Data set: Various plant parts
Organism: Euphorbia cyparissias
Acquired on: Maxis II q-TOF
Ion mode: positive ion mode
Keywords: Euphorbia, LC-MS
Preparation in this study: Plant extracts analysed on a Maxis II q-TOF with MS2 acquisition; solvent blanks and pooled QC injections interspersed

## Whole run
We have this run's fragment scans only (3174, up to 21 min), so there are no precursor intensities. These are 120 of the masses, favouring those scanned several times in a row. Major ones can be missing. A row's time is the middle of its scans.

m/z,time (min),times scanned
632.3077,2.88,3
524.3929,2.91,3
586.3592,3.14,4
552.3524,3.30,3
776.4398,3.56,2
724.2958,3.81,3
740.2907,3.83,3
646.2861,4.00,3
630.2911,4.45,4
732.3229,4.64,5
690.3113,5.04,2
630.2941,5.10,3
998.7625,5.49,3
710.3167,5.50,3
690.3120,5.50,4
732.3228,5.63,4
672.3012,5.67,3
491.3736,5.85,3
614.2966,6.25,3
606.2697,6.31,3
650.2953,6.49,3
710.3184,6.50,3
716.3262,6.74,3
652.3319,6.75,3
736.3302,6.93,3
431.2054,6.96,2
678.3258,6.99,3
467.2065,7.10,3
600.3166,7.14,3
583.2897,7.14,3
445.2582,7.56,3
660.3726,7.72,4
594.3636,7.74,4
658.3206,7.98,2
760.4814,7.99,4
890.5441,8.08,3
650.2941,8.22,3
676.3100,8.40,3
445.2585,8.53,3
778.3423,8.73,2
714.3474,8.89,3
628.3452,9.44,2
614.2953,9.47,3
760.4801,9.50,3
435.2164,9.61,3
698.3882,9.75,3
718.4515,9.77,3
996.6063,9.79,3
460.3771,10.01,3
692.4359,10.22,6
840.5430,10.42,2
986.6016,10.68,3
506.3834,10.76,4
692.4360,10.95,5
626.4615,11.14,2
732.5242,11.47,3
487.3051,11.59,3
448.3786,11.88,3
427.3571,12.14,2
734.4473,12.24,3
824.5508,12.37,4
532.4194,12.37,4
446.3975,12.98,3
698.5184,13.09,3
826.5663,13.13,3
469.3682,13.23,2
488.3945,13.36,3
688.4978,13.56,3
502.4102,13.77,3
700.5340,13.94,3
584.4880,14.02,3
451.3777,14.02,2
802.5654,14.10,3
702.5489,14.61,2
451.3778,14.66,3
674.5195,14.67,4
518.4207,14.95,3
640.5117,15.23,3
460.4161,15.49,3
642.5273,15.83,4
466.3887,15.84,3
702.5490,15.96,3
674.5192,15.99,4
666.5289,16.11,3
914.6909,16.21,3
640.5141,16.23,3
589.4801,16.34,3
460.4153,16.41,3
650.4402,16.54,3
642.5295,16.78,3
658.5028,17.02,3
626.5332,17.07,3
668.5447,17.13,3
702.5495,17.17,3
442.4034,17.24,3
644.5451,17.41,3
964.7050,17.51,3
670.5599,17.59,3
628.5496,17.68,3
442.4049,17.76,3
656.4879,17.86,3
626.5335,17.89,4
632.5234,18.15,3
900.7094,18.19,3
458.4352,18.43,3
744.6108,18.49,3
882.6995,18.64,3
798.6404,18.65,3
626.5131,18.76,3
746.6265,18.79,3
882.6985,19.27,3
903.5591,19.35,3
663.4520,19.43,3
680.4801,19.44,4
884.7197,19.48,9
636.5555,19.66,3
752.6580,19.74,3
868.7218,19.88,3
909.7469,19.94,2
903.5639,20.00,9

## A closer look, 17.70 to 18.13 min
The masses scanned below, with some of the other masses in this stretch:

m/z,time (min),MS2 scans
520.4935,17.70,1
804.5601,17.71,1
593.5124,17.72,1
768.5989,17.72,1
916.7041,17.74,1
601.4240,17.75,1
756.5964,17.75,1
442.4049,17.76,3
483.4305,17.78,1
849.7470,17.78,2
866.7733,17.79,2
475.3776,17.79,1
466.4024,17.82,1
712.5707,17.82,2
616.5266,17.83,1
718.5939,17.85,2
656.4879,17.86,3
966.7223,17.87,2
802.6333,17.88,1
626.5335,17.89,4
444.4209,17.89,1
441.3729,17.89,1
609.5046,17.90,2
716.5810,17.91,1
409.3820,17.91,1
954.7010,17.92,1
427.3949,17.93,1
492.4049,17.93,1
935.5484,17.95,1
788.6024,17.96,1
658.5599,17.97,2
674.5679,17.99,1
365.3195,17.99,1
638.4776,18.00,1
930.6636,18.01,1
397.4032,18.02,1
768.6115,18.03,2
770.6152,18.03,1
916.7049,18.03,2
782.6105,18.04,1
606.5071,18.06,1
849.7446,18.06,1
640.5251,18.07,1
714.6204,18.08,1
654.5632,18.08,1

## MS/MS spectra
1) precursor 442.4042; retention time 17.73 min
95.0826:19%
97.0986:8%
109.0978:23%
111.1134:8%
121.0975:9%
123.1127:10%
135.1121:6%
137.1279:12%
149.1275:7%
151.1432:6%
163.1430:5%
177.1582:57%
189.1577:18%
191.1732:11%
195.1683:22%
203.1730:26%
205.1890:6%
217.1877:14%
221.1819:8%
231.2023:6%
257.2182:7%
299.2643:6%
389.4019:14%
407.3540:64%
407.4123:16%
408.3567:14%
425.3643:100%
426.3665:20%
Best ion formula, uncertain: C30H52NO+. Some main peaks are unassigned, so the spectrum may be mixed.

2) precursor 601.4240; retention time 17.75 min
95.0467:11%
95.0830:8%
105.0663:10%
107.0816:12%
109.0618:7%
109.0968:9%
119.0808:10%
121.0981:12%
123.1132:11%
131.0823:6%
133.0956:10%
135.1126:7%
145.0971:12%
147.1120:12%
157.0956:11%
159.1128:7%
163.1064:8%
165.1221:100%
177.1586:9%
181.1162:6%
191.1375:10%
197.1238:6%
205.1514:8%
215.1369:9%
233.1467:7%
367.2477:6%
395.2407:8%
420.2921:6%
The ion is C40H57O4+. A better scan would help confirm this. Some main peaks are unassigned, so the spectrum may be mixed.

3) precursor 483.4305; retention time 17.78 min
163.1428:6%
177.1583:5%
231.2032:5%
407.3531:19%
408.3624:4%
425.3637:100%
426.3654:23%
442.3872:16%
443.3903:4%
C32H55N2O+; most likely C32H54N2O as [M+H]+. No structure assigned. A better scan would help confirm this.

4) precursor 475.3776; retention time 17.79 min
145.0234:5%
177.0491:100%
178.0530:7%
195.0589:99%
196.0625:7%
The ion is C30H51O4+. A better scan would help confirm this. Some main peaks are unassigned, so the spectrum may be mixed.

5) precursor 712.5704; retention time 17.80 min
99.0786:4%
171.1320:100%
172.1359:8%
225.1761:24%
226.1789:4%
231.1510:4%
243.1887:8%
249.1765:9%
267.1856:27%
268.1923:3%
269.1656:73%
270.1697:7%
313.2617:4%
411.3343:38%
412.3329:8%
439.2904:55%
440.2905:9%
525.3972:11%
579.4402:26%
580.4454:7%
Best ion formula, uncertain: C41H78NO8+. A better scan would help confirm this. Some main peaks are unassigned, so the spectrum may be mixed.

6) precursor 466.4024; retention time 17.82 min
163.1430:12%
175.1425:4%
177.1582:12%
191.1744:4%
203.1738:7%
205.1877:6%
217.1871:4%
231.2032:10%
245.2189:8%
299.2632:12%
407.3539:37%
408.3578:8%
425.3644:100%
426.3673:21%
The ion is C32H52NO+. This ion alone may not settle the call.

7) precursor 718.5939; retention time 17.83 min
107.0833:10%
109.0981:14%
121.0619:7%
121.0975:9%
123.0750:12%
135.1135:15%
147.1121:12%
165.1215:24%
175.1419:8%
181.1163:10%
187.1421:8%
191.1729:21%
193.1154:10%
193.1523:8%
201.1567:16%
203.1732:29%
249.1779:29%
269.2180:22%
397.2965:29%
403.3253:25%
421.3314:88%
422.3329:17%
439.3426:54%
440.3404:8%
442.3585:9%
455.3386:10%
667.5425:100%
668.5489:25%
Best ion formula, uncertain: C44H80NO6+. A better scan would help confirm this. Some main peaks are unassigned, so the spectrum may be mixed.

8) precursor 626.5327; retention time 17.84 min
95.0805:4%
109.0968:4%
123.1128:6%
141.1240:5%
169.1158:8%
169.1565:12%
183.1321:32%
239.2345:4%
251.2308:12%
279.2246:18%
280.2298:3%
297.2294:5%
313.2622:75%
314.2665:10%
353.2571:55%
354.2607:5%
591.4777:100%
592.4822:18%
The ion is C37H72NO6+. A better scan would help confirm this. Some main peaks are unassigned, so the spectrum may be mixed.

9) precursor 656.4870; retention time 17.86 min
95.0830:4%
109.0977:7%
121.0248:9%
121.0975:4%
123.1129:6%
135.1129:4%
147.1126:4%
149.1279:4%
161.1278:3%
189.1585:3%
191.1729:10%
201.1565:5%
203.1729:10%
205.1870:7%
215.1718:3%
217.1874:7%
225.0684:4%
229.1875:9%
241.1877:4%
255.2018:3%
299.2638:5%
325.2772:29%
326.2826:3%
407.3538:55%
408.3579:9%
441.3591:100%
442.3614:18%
Best ion formula, uncertain: C40H66NO6+. A better scan would help confirm this.
Annotated peaks: 441.3591 C26H49O5+

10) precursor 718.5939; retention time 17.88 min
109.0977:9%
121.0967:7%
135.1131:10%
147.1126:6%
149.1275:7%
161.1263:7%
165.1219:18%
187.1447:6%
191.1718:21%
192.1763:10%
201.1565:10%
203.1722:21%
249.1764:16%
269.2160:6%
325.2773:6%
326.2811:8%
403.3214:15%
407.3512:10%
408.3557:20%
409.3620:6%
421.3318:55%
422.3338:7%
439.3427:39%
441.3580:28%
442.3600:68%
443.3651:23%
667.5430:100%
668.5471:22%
Best ion formula, uncertain: C44H80NO6+. A better scan would help confirm this.
Annotated peaks: 403.3214 C26H43O3+; 407.3512 C26H47O3+; 421.3318 C26H45O4+; 439.3427 C26H47O5+; 441.3580 C26H49O5+

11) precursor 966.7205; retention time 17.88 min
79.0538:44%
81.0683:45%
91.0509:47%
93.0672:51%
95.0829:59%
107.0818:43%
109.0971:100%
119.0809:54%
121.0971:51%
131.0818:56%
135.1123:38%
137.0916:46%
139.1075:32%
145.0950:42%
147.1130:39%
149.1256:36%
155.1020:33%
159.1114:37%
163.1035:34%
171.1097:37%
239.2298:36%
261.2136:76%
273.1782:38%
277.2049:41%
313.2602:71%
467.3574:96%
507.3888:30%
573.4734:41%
Small ions: 145.0950 C6H13N2O2+. Formula: undetermined. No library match.

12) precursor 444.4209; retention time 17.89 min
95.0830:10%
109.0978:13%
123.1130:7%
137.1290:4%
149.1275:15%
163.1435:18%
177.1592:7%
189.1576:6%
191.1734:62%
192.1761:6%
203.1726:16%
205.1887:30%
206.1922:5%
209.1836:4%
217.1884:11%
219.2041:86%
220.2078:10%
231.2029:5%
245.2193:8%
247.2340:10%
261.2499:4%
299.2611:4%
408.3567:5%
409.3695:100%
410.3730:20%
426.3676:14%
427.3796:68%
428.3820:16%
Best ion formula, uncertain: C30H54NO+. Some main peaks are unassigned, so the spectrum may be mixed.

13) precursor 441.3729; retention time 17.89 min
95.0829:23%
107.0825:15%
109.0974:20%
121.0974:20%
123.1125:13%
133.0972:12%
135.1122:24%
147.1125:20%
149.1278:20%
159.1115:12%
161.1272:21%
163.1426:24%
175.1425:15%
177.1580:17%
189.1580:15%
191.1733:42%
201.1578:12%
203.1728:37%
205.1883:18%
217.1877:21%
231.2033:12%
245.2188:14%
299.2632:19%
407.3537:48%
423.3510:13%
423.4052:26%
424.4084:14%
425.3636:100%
The ion is C30H49O2+. Some main peaks are unassigned, so the spectrum may be mixed.

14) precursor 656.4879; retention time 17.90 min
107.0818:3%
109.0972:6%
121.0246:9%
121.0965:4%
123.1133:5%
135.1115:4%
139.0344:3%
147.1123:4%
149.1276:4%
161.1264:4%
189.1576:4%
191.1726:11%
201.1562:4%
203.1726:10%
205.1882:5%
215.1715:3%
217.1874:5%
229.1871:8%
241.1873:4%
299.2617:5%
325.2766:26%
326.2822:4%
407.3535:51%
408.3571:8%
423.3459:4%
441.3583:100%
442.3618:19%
Best ion formula, uncertain: C40H66NO6+. A better scan would help confirm this.
Annotated peaks: 407.3535 C26H47O3+; 423.3459 C26H47O4+; 441.3583 C26H49O5+

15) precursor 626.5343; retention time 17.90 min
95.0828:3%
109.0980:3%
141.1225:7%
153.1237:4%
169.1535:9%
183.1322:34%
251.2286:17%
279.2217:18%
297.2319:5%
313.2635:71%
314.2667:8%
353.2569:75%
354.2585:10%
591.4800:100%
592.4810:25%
The ion is C37H72NO6+. A better scan would help confirm this.

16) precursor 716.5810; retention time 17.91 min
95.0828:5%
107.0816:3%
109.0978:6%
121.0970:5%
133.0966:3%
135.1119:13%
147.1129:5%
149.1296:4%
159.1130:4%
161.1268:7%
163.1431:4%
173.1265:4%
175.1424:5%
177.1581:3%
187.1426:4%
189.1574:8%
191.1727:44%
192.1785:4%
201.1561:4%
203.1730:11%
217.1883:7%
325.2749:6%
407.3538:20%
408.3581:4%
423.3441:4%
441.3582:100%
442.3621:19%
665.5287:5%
Best ion formula, uncertain: C44H78NO6+. A better scan would help confirm this.
Annotated peaks: 325.2749 C20H37O3+; 423.3441 C26H47O4+; 441.3582 C26H49O5+

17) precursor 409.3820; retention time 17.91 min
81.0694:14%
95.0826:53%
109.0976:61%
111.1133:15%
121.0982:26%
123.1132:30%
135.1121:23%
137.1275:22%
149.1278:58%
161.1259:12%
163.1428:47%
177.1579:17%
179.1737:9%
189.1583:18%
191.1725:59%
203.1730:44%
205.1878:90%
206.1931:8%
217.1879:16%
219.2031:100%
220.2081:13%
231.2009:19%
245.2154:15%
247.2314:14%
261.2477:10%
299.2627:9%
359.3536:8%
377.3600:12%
Best ion formula, uncertain: C30H49+. A better scan would help confirm this. Some main peaks are unassigned, so the spectrum may be mixed.

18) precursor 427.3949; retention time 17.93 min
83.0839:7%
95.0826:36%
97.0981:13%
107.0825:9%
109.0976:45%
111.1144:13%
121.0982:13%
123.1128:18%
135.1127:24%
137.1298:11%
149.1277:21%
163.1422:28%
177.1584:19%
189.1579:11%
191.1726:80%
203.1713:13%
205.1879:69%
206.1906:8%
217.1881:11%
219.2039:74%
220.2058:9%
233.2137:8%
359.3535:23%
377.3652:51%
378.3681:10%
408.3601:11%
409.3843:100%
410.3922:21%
The ion is C30H51O+. Some main peaks are unassigned, so the spectrum may be mixed.

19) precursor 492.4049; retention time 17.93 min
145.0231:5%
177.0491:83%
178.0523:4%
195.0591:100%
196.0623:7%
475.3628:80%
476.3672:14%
The ion is C30H54NO4+. A better scan would help confirm this. Some main peaks are unassigned, so the spectrum may be mixed.

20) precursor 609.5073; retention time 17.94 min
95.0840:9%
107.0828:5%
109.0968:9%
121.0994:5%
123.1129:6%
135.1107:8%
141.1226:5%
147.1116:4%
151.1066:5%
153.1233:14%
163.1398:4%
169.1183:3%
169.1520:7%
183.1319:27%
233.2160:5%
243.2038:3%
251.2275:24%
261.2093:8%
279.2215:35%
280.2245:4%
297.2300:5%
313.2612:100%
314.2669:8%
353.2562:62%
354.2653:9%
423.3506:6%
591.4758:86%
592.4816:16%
The ion is C37H69O6+. A better scan would help confirm this. Some main peaks are unassigned, so the spectrum may be mixed.

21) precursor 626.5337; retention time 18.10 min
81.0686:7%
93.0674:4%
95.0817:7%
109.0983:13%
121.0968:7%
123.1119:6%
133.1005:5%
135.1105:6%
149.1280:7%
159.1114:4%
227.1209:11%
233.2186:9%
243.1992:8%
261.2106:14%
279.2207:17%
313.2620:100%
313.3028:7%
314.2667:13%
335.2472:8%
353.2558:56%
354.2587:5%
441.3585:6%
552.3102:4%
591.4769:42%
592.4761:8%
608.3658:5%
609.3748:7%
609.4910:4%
The ion is C37H72NO6+. Class: Glycerolipids. A better scan would help confirm this.
Annotated peaks: 81.0686 C6H9+; 441.3585 C26H49O5+ loss of C11H23NO

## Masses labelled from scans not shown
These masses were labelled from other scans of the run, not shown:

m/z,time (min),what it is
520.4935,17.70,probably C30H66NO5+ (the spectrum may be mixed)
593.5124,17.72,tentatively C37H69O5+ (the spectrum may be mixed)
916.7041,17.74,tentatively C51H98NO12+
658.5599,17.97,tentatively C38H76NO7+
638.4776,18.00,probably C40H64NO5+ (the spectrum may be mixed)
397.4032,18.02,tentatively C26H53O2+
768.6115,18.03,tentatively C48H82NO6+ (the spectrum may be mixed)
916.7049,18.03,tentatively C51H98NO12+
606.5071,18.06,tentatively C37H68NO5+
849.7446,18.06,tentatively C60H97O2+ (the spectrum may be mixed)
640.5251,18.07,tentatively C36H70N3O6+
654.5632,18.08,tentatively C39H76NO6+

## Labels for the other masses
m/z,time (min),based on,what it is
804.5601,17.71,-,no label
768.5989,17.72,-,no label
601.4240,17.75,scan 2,probably C40H57O4+ (the spectrum may be mixed)
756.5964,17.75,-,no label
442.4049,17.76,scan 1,tentatively C30H52NO+ (the spectrum may be mixed)
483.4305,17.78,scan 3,probably C32H54N2O [M+H]+
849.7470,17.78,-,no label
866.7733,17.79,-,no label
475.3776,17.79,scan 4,probably C30H51O4+ (the spectrum may be mixed)
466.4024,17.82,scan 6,probably C32H52NO+
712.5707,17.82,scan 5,tentatively C41H78NO8+ (the spectrum may be mixed)
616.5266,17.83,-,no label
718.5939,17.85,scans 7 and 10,tentatively C44H80NO6+ (the spectrum may be mixed)
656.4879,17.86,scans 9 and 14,tentatively C40H66NO6+
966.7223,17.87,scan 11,no label
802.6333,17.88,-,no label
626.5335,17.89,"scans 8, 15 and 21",probably C37H72NO6+ (the spectrum may be mixed)
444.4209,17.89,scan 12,tentatively C30H54NO+ (the spectrum may be mixed)
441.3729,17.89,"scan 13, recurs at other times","probably C30H49O2+ (the spectrum may be mixed) (perhaps background, or a peak's tail)"
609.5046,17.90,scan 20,probably C37H69O6+ (the spectrum may be mixed)
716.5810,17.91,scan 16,tentatively C44H78NO6+
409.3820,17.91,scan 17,tentatively C30H49+ (the spectrum may be mixed)
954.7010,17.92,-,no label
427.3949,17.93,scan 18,probably C30H51O+ (the spectrum may be mixed)
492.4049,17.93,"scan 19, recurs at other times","probably C30H54NO4+ (the spectrum may be mixed) (perhaps background, or a peak's tail)"
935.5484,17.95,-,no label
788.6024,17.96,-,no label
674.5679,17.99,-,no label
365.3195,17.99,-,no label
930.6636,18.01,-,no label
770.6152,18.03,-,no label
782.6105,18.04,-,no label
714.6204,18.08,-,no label